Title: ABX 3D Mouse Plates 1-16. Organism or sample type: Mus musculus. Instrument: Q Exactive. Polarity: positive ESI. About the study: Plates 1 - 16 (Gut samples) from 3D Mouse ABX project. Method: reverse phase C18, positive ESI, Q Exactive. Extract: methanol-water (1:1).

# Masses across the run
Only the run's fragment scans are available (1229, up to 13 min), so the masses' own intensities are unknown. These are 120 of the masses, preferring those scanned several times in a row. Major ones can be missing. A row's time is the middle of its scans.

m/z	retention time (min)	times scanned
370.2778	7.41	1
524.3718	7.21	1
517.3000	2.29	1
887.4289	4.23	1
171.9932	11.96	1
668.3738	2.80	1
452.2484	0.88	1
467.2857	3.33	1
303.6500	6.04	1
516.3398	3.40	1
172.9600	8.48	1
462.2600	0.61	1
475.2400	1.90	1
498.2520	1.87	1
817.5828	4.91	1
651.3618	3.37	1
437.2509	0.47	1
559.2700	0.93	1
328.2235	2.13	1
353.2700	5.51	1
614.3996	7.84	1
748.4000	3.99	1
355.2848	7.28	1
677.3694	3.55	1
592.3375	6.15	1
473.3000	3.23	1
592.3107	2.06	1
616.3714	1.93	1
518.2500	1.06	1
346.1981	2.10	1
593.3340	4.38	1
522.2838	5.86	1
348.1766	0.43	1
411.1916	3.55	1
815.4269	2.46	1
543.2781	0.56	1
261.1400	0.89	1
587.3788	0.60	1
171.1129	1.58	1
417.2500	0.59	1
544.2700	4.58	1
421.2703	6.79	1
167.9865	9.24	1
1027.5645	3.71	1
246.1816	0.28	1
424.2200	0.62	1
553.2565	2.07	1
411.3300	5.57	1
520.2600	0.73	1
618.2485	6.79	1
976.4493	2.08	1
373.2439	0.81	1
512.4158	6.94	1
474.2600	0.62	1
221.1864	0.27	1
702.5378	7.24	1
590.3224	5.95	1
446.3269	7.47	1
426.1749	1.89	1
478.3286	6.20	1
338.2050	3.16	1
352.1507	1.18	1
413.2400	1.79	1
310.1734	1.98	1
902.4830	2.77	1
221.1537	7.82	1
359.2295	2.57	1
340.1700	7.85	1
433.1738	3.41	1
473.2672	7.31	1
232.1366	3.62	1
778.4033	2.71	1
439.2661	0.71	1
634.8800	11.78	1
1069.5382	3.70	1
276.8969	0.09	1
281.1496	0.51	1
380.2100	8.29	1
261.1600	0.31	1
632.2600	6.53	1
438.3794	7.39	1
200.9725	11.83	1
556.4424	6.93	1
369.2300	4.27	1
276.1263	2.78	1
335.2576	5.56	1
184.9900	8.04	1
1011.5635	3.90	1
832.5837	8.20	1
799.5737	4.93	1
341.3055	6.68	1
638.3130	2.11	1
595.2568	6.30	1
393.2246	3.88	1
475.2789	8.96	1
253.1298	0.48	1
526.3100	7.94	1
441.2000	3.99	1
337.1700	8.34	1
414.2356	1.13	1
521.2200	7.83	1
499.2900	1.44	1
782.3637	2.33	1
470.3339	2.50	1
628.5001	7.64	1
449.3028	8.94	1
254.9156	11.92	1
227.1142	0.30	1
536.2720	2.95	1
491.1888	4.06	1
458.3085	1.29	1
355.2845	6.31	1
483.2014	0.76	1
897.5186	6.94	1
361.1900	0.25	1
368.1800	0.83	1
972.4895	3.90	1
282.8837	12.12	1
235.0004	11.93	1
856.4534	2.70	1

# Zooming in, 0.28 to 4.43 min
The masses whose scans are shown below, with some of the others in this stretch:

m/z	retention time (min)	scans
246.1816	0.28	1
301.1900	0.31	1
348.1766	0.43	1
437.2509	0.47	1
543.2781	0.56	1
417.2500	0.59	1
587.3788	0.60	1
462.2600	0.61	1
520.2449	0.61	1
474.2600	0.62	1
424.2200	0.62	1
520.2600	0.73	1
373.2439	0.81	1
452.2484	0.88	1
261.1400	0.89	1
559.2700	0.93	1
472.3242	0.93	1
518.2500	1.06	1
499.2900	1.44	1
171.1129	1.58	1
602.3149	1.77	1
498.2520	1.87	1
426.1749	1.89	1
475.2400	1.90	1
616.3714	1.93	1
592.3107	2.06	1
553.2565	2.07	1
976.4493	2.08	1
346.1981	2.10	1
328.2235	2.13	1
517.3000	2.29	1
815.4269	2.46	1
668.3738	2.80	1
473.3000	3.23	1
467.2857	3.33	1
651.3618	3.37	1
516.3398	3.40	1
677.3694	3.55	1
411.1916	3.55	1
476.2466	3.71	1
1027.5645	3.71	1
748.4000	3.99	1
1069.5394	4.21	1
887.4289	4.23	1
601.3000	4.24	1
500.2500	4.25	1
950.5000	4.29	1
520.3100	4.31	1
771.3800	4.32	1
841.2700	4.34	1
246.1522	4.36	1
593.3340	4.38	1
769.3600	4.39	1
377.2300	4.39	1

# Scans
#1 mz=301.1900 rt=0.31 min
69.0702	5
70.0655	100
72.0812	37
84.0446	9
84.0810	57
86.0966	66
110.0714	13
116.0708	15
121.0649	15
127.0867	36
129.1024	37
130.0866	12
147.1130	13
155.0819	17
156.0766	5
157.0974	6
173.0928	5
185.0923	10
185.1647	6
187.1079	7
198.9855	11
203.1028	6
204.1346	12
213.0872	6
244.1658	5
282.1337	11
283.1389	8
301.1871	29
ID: C13H25N4O4+; most likely C13H24N4O4 as [M+H]+. No structure assigned.
Peak formulas, by exact mass:
  301.1871: C13H25N4O4+ (precursor)
  244.1658: C11H22N3O3+ loss of C2H3NO
  213.0872: C9H13N2O4+ loss of C4H12N2
  204.1346: C8H18N3O3+ loss of C5H7NO
  203.1028: C8H15N2O4+ loss of C5H10N2
  187.1079: C8H15N2O3+ loss of C5H10N2O
  185.1647: C10H21N2O+ loss of C3H4N2O3
  185.0923: C8H13N2O3+ loss of C5H12N2O
  173.0928: C7H13N2O3+ loss of C6H12N2O
  157.0974: C7H13N2O2+ loss of C6H12N2O2
  156.0766: C6H10N3O2+ loss of C7H15NO2
  155.0819: C7H11N2O2+ loss of C6H14N2O2
  147.1130: C6H15N2O2+ loss of C7H10N2O2
  130.0866: C6H12NO2+ loss of C7H13N3O2
  127.0867: C6H11N2O+ loss of C7H14N2O3
  121.0649: C8H9O+ loss of C5H16N4O3
  116.0708: C5H10NO2+ loss of C8H15N3O2
  110.0714: C5H8N3+ loss of C8H17NO4
  86.0966: C5H12N+
  84.0810: C5H10N+
  84.0446: C4H6NO+
  72.0812: C4H10N+
  70.0655: C4H8N+
  69.0702: C5H9+

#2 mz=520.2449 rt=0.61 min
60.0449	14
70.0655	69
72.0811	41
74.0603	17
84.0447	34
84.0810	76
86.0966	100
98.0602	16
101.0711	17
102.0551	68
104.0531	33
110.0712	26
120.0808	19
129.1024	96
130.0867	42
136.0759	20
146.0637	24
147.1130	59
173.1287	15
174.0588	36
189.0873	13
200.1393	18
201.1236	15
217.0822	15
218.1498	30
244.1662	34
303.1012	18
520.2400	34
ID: C21H38N5O8S+; most likely C21H37N5O8S as [M+H]+. No structure assigned. Likely class: Polypeptides.
Peak formulas, by exact mass:
  520.2400: C21H38N5O8S+ (precursor)
  303.1012: C12H19N2O5S+
  244.1662: C11H22N3O3+
  218.1498: C9H20N3O3+
  217.0822: C8H13N2O5+
  201.1236: C9H17N2O3+
  200.1393: C9H18N3O2+
  189.0873: C7H13N2O4+
  174.0588: C7H12NO2S+
  173.1287: C8H17N2O2+
  147.1130: C6H15N2O2+
  146.0637: C6H12NOS+
  136.0759: C8H10NO+
  130.0867: C6H12NO2+
  120.0808: C8H10N+
  110.0712: C5H8N3+
  104.0531: C4H10NS+
  102.0551: C4H8NO2+
  101.0711: C4H9N2O+
  98.0602: C5H8NO+
  86.0966: C5H12N+
  84.0810: C5H10N+
  84.0447: C4H6NO+
  74.0603: C3H8NO+
  72.0811: C4H10N+
  70.0655: C4H8N+
  60.0449: C2H6NO+
Structure candidates for C21H37N5O8S [M+H]+, most likely first:
  CSCCC(NC(C)=O)C(=O)NC(CCC(=O)O)C(=O)NC(C)C(=O)NC(CCCCN)C(=O)O (in silico), p=0.22
  other, p=0.78

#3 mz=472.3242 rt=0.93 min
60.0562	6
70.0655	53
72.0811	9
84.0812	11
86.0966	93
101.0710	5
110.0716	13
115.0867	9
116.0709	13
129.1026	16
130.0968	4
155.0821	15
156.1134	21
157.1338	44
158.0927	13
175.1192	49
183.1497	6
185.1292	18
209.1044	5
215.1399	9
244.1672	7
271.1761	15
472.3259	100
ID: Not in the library, but it fragments like leucylisoleucylarginine (CCC(C)C(NC(=O)C(N)CC(C)C)C(=O)NC(CCCN=C(N)N)C(=O)O) offset by +71.0371 = +C3H5NO. (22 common, 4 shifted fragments) Likely C21H41N7O5, observed as [M+H]+. Treat the relationship as a lead only.
Peak formulas, by exact mass:
  472.3259: C21H42N7O5+ (precursor)
  271.1761: C12H23N4O3+
  175.1192: C6H15N4O2+
  158.0927: C6H12N3O2+
  157.1338: C8H17N2O+
  156.1134: C7H14N3O+
  155.0821: C7H11N2O2+
  116.0709: C5H10NO2+
  115.0867: C5H11N2O+
  110.0716: C5H8N3+
  101.0710: C4H9N2O+
  86.0966: C5H12N+
  84.0812: C5H10N+
  72.0811: C4H10N+
  70.0655: C4H8N+

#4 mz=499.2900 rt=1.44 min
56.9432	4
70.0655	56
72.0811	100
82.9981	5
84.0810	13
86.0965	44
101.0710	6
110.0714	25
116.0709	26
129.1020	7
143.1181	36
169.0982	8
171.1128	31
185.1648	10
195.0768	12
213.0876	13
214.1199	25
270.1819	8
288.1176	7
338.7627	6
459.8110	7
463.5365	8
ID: C22H39N6O7+; most likely C22H38N6O7 as [M+H]+. No structure assigned.
Peak formulas, by exact mass:
  270.1819: C13H24N3O3+
  213.0876: C9H13N2O4+
  195.0768: C9H11N2O3+
  185.1648: C10H21N2O+
  171.1128: C8H15N2O2+
  169.0982: C8H13N2O2+
  143.1181: C7H15N2O+
  116.0709: C5H10NO2+
  110.0714: C5H8N3+
  101.0710: C4H9N2O+
  86.0965: C5H12N+
  84.0810: C5H10N+
  72.0811: C4H10N+
  70.0655: C4H8N+
Structure candidates for C22H38N6O7 [M+H]+, most likely first:
  CC(C)CC(NC(=O)CN)C(=O)NC(C(=O)NC(CC(N)=O)C(=O)N1CCCC1C(=O)O)C(C)C (in silico), p=0.11
  other, p=0.89

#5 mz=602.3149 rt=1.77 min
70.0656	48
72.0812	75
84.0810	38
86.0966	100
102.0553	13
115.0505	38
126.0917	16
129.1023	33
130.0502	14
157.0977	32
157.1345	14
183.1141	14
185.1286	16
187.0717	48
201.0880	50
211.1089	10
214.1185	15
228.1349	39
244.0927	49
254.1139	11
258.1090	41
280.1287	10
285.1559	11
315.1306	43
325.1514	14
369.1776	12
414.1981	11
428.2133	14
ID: C25H44N7O10+; most likely C25H43N7O10 as [M+H]+. No structure assigned.
Peak formulas, by exact mass:
  428.2133: C18H30N5O7+ loss of C7H14N2O3
  414.1981: C17H28N5O7+ loss of C8H16N2O3
  325.1514: C14H21N4O5+
  315.1306: C12H19N4O6+
  280.1287: C13H18N3O4+
  258.1090: C10H16N3O5+
  254.1139: C11H16N3O4+
  244.0927: C9H14N3O5+
  228.1349: C10H18N3O3+
  214.1185: C9H16N3O3+
  211.1089: C10H15N2O3+
  187.0717: C7H11N2O4+
  185.1286: C9H17N2O2+
  157.1345: C8H17N2O+
  157.0977: C7H13N2O2+
  130.0502: C5H8NO3+
  126.0917: C7H12NO+
  115.0505: C4H7N2O2+
  102.0553: C4H8NO2+
  86.0966: C5H12N+
  84.0810: C5H10N+
  72.0812: C4H10N+
  70.0656: C4H8N+

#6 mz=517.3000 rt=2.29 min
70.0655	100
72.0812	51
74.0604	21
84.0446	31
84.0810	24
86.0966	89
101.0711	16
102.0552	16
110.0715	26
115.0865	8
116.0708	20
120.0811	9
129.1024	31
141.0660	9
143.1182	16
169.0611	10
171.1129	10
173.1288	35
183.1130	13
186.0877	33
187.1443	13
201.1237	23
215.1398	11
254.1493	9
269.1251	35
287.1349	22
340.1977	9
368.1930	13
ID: C22H41N6O8+; most likely C22H40N6O8 as [M+H]+. No structure assigned. Likely class: Carboxylic acids and derivatives.
Peak formulas, by exact mass:
  368.1930: C16H26N5O5+ loss of C6H15NO3
  287.1349: C11H19N4O5+
  269.1251: C11H17N4O4+
  215.1398: C10H19N2O3+
  201.1237: C9H17N2O3+
  187.1443: C9H19N2O2+
  186.0877: C7H12N3O3+
  183.1130: C9H15N2O2+
  173.1288: C8H17N2O2+
  171.1129: C8H15N2O2+
  169.0611: C7H9N2O3+
  143.1182: C7H15N2O+
  141.0660: C6H9N2O2+
  120.0811: C8H10N+
  116.0708: C5H10NO2+
  115.0865: C5H11N2O+
  110.0715: C5H8N3+
  102.0552: C4H8NO2+
  101.0711: C4H9N2O+
  86.0966: C5H12N+
  84.0810: C5H10N+
  84.0446: C4H6NO+
  74.0604: C3H8NO+
  72.0812: C4H10N+
  70.0655: C4H8N+

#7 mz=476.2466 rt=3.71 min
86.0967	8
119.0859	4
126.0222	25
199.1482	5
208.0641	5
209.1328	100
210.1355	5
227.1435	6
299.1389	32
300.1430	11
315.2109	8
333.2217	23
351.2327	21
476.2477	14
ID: The ion is C26H38NO5S+.
Peak formulas, by exact mass:
  476.2477: C26H38NO5S+ (precursor)
  351.2327: C24H31O2+ loss of C2H7NO3S
  333.2217: C24H29O+
  315.2109: C24H27+
  227.1435: C16H19O+
  209.1328: C16H17+
  208.0641: C7H14NO4S+
  199.1482: C15H19+
  126.0222: C2H8NO3S+
  119.0859: C9H11+
  86.0967: C5H12N+

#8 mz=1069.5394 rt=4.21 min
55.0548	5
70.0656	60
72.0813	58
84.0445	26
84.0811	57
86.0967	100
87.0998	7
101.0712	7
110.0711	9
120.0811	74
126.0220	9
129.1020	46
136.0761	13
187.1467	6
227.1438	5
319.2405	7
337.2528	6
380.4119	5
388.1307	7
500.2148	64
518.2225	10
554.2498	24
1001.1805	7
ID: Small ions: 136.0761 C8H10NO+, 120.0811 C8H10N+, 110.0711 C5H8N3+, 101.0712 C4H9N2O+, 86.0967 C5H12N+, 84.0811 C5H10N+, 84.0445 C4H6NO+, 72.0813 C4H10N+, 70.0656 C4H8N+.

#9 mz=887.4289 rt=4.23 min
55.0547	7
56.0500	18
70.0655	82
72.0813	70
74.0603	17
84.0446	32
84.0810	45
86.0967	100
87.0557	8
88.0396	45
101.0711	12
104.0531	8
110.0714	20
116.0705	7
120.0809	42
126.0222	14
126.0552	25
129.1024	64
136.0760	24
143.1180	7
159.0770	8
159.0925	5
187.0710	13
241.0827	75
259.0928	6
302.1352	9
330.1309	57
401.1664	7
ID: Small ions: 159.0925 C10H11N2+, 159.0770 C6H11N2O3+, 143.1180 C7H15N2O+, 136.0760 C8H10NO+, 126.0552 C6H8NO2+, 120.0809 C8H10N+, 116.0705 C5H10NO2+, 110.0714 C5H8N3+, 101.0711 C4H9N2O+, 88.0396 C3H6NO2+, 87.0557 C3H7N2O+, 86.0967 C5H12N+, 84.0810 C5H10N+, 84.0446 C4H6NO+, 74.0603 C3H8NO+, 72.0813 C4H10N+, 70.0655 C4H8N+, 56.0500 C3H6N+, 55.0547 C4H7+.

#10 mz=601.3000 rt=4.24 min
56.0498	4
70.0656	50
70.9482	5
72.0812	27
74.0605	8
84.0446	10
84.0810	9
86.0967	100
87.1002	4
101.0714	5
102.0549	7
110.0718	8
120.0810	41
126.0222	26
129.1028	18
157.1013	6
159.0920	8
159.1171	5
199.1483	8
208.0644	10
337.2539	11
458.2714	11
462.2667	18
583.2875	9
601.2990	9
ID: Small ions: 159.0920 C10H11N2+, 157.1013 C12H13+, 120.0810 C8H10N+, 102.0549 C4H8NO2+, 101.0714 C4H9N2O+, 86.0967 C5H12N+, 84.0810 C5H10N+, 84.0446 C4H6NO+, 74.0605 C3H8NO+, 72.0812 C4H10N+, 70.0656 C4H8N+.

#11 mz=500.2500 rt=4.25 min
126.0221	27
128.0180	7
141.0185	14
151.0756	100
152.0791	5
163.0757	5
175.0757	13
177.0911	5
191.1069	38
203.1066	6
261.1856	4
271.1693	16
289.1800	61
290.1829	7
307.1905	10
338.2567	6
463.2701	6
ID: C24H38NO10+; most likely C24H34O10 as [M+NH4]+. No structure assigned.
Peak formulas, by exact mass:
  307.1905: C18H27O4+ loss of C6H11NO6
  289.1800: C18H25O3+
  271.1693: C18H23O2+
  261.1856: C17H25O2+
  203.1066: C13H15O2+
  191.1069: C12H15O2+
  177.0911: C11H13O2+
  175.0757: C11H11O2+
  163.0757: C10H11O2+
  151.0756: C9H11O2+
  141.0185: C6H5O4+

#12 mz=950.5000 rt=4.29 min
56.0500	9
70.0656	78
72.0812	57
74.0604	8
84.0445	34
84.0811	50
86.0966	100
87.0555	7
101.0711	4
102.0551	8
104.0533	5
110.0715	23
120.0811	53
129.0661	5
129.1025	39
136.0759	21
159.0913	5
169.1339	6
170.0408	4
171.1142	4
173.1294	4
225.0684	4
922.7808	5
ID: Small ions: 169.1339 C9H17N2O+, 136.0759 C8H10NO+, 120.0811 C8H10N+, 110.0715 C5H8N3+, 102.0551 C4H8NO2+, 87.0555 C3H7N2O+, 86.0966 C5H12N+, 84.0811 C5H10N+, 84.0445 C4H6NO+, 74.0604 C3H8NO+, 72.0812 C4H10N+, 70.0656 C4H8N+, 56.0500 C3H6N+.

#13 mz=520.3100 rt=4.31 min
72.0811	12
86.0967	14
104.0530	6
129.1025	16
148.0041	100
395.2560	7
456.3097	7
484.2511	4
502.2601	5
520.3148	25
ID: C27H47NNaO5S+; most likely C27H47NO5S as [M+Na]+. No structure assigned.
Peak formulas, by exact mass:
  456.3097: C26H43NNaO4+ loss of CH4OS
  104.0530: C4H10NS+
  86.0967: C5H12N+
  72.0811: C4H10N+
Structure candidates for C27H47NO5S [M+Na]+, most likely first:
  CC1CCC2(C)C(C1)CC(O)C1C2CCC2(C)C(C(C)CCC(=O)NCCS(=O)(=O)O)CCC12, p=0.08
  CC(CCC(=O)NCCS(=O)(=O)O)C1CCC2C1(C)CCC1C3(C)CCCCC3CC(O)C12C, p=0.07
  COC1CCC2(C)C(CCC3C2CCC2(C)C(C(C)CCC(=O)NCCS(=O)(=O)O)CCC32)C1 (in silico), p=0.07
  CC(CCCC(=O)NCCS(=O)(=O)O)C1CCC2C3CCC4CC(O)CCC4(C)C3CCC12C (in silico), p=0.04
  CC(CC(C)C1CCC2C3CCC4CC(O)CCC4(C)C3CCC12C)C(=O)NCCS(=O)(=O)O, p=0.04
  other, p=0.70

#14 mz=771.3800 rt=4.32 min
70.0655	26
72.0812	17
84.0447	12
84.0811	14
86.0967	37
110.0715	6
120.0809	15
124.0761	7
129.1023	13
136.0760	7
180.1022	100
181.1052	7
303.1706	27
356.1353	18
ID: Small ions: 136.0760 C8H10NO+, 124.0761 C7H10NO+, 120.0809 C8H10N+, 110.0715 C5H8N3+, 86.0967 C5H12N+, 84.0811 C5H10N+, 84.0447 C4H6NO+, 72.0812 C4H10N+, 70.0655 C4H8N+.

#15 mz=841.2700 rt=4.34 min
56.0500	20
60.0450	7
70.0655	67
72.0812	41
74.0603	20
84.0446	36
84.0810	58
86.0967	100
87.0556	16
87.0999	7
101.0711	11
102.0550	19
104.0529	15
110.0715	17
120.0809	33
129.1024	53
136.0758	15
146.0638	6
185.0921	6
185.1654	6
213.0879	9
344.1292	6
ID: Small ions: 136.0758 C8H10NO+, 120.0809 C8H10N+, 110.0715 C5H8N3+, 102.0550 C4H8NO2+, 101.0711 C4H9N2O+, 87.0556 C3H7N2O+, 86.0967 C5H12N+, 84.0810 C5H10N+, 84.0446 C4H6NO+, 74.0603 C3H8NO+, 72.0812 C4H10N+, 70.0655 C4H8N+, 60.0450 C2H6NO+, 56.0500 C3H6N+.

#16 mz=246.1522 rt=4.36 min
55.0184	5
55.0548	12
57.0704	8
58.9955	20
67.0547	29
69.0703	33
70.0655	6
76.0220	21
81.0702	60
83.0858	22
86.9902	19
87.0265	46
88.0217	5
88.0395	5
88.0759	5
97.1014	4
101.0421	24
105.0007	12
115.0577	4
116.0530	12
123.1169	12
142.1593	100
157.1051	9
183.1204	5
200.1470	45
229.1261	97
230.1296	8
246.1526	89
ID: Likely 2-octyl-1,3-thiazolidine-4-carboxylic acid, CCCCCCCCC1NC(C(=O)O)CS1 (C12H23NO2S, [M+H]+).
Peak formulas, by exact mass:
  246.1526: C12H24NO2S+ (precursor)
  229.1261: C12H21O2S+ loss of NH3
  200.1470: C11H22NS+ loss of CH2O2
  183.1204: C11H19S+ loss of CH5NO2
  157.1051: C9H17S+ loss of C3H7NO2
  142.1593: C9H20N+ loss of C3H4O2S
  123.1169: C9H15+ loss of C3H9NO2S
  116.0530: C5H10NS+ loss of C7H14O2
  115.0577: C6H11S+ loss of C6H13NO2
  105.0007: C3H5O2S+ loss of C9H19N
  101.0421: C5H9S+ loss of C7H15NO2
  97.1014: C7H13+ loss of C5H11NO2S
  88.0759: C4H10NO+ loss of C8H14OS
  88.0395: C3H6NO2+ loss of C9H18S
  88.0217: C3H6NS+ loss of C9H18O2
  87.0265: C4H7S+ loss of C8H17NO2
  86.9902: C3H3OS+ loss of C9H21NO
  83.0858: C6H11+ loss of C6H13NO2S
  81.0702: C6H9+ loss of C6H15NO2S
  76.0220: C2H6NS+ loss of C10H18O2
  70.0655: C4H8N+ loss of C8H16O2S
  69.0703: C5H9+ loss of C7H15NO2S
  67.0547: C5H7+ loss of C7H17NO2S
  58.9955: C2H3S+ loss of C10H21NO2
  57.0704: C4H9+ from *CCCC
  55.0548: C4H7+ loss of C8H17NO2S
  55.0184: C3H3O+ loss of C9H21NOS
Structure candidates for C12H23NO2S [M+H]+, most likely first:
  2-octyl-1,3-thiazolidine-4-carboxylic acid, CCCCCCCCC1NC(C(=O)O)CS1, p=0.70
  other, p=0.30

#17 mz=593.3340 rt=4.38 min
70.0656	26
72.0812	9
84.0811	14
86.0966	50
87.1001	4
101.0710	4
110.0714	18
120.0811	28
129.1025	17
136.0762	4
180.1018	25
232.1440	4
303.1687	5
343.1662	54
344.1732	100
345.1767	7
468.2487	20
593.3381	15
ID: Best ion formula, uncertain: C33H45N4O6+. This scan alone may not settle the call.
Peak formulas, by exact mass:
  593.3381: C33H45N4O6+ (precursor)
  468.2487: C26H34N3O5+ loss of C7H11NO
  344.1732: C19H24N2O4+•
  343.1662: C19H23N2O4+
  232.1440: C13H18N3O+
  180.1018: C10H14NO2+
  136.0762: C8H10NO+
  120.0811: C8H10N+
  110.0714: C5H8N3+
  101.0710: C4H9N2O+
  86.0966: C5H12N+
  84.0811: C5H10N+
  72.0812: C4H10N+
  70.0656: C4H8N+
Structure candidates for C33H44N4O6 [M+H]+, most likely first:
  Urobilinogen, CCC1=C(C)C(Cc2[nH]c(Cc3[nH]c(CC4NC(=O)C(C)=C4CC)c(C)c3CCC(=O)O)c(CCC(=O)O)c2C)NC1=O, p=0.41
  CCC=C(C)C(Cc1[nH]c(C=C2N=C(CC3NC(=O)C(C)=C3CC)C(C)=C2CCC(=O)O)c(CCC(=O)O)c1C)NC=O, p=0.07
  other, p=0.52

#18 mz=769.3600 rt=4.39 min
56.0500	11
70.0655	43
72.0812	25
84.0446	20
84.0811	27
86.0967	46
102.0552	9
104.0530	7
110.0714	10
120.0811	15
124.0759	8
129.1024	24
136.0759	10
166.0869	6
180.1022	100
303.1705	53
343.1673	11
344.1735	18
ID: Small ions: 166.0869 C9H12NO2+, 136.0759 C8H10NO+, 124.0759 C7H10NO+, 120.0811 C8H10N+, 110.0714 C5H8N3+, 102.0552 C4H8NO2+, 86.0967 C5H12N+, 84.0811 C5H10N+, 84.0446 C4H6NO+, 72.0812 C4H10N+, 70.0655 C4H8N+, 56.0500 C3H6N+.

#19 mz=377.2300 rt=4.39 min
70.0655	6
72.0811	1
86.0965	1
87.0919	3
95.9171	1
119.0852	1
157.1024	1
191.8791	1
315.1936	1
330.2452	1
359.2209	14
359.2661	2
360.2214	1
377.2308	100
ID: Losses from the precursor: H2O to 359.2209. Formula candidates: C18H29N6O3+, score 0.77. If right, neutral C18H28N6O3, [M+H]+. Assuming C18H29N6O3+: fragments: 359.2209 C18H27N6O2+, 315.1936 C16H23N6O+, 157.1024 C12H13+, 119.0852 C9H11+, 87.0919 C4H11N2+, 86.0965 C5H12N+, 72.0811 C4H10N+, 70.0655 C4H8N+.

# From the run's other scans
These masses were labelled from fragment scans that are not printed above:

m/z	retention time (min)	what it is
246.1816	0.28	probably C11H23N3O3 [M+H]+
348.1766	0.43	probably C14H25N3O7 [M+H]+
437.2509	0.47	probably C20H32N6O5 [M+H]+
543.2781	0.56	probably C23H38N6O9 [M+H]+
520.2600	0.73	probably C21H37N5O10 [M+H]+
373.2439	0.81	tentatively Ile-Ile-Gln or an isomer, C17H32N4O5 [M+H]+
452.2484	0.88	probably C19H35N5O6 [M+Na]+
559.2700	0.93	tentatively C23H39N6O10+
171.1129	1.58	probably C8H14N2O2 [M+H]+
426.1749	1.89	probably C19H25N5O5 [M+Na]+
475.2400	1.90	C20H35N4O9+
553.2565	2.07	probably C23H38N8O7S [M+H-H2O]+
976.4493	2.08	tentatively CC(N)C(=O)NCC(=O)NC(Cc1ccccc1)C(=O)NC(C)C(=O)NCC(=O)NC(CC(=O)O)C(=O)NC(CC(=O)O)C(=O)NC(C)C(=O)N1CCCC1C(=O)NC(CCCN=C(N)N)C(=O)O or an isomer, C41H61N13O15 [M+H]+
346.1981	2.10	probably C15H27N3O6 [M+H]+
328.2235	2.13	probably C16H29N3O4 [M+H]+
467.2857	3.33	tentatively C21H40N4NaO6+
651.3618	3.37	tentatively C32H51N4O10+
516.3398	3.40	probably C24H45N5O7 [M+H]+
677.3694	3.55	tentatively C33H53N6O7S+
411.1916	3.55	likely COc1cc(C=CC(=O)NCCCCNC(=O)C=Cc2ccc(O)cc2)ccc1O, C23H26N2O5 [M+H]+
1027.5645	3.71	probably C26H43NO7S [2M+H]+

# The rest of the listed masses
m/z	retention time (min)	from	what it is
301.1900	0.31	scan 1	probably C13H24N4O4 [M+H]+
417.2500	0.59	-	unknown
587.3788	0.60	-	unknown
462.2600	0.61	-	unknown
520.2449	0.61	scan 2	probably C21H37N5O8S [M+H]+
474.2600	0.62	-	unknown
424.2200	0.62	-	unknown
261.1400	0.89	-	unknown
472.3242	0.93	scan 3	probably C21H41N7O5 [M+H]+
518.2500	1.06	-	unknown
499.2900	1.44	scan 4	probably C22H38N6O7 [M+H]+
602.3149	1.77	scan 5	probably C25H43N7O10 [M+H]+
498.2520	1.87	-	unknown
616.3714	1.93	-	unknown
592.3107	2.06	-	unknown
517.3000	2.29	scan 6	probably C22H40N6O8 [M+H]+
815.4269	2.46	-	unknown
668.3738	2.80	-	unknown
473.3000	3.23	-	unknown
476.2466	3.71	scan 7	C26H38NO5S+
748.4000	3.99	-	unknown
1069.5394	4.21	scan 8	unknown
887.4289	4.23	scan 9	unknown
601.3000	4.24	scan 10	unknown
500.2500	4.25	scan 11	probably C24H34O10 [M+NH4]+
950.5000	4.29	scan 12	unknown
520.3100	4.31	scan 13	probably C27H47NO5S [M+Na]+
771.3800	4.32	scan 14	unknown
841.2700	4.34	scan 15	unknown
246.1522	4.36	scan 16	likely 2-octyl-1,3-thiazolidine-4-carboxylic acid, C12H23NO2S [M+H]+
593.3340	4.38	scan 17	tentatively C33H45N4O6+
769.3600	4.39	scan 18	unknown
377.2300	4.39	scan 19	unknown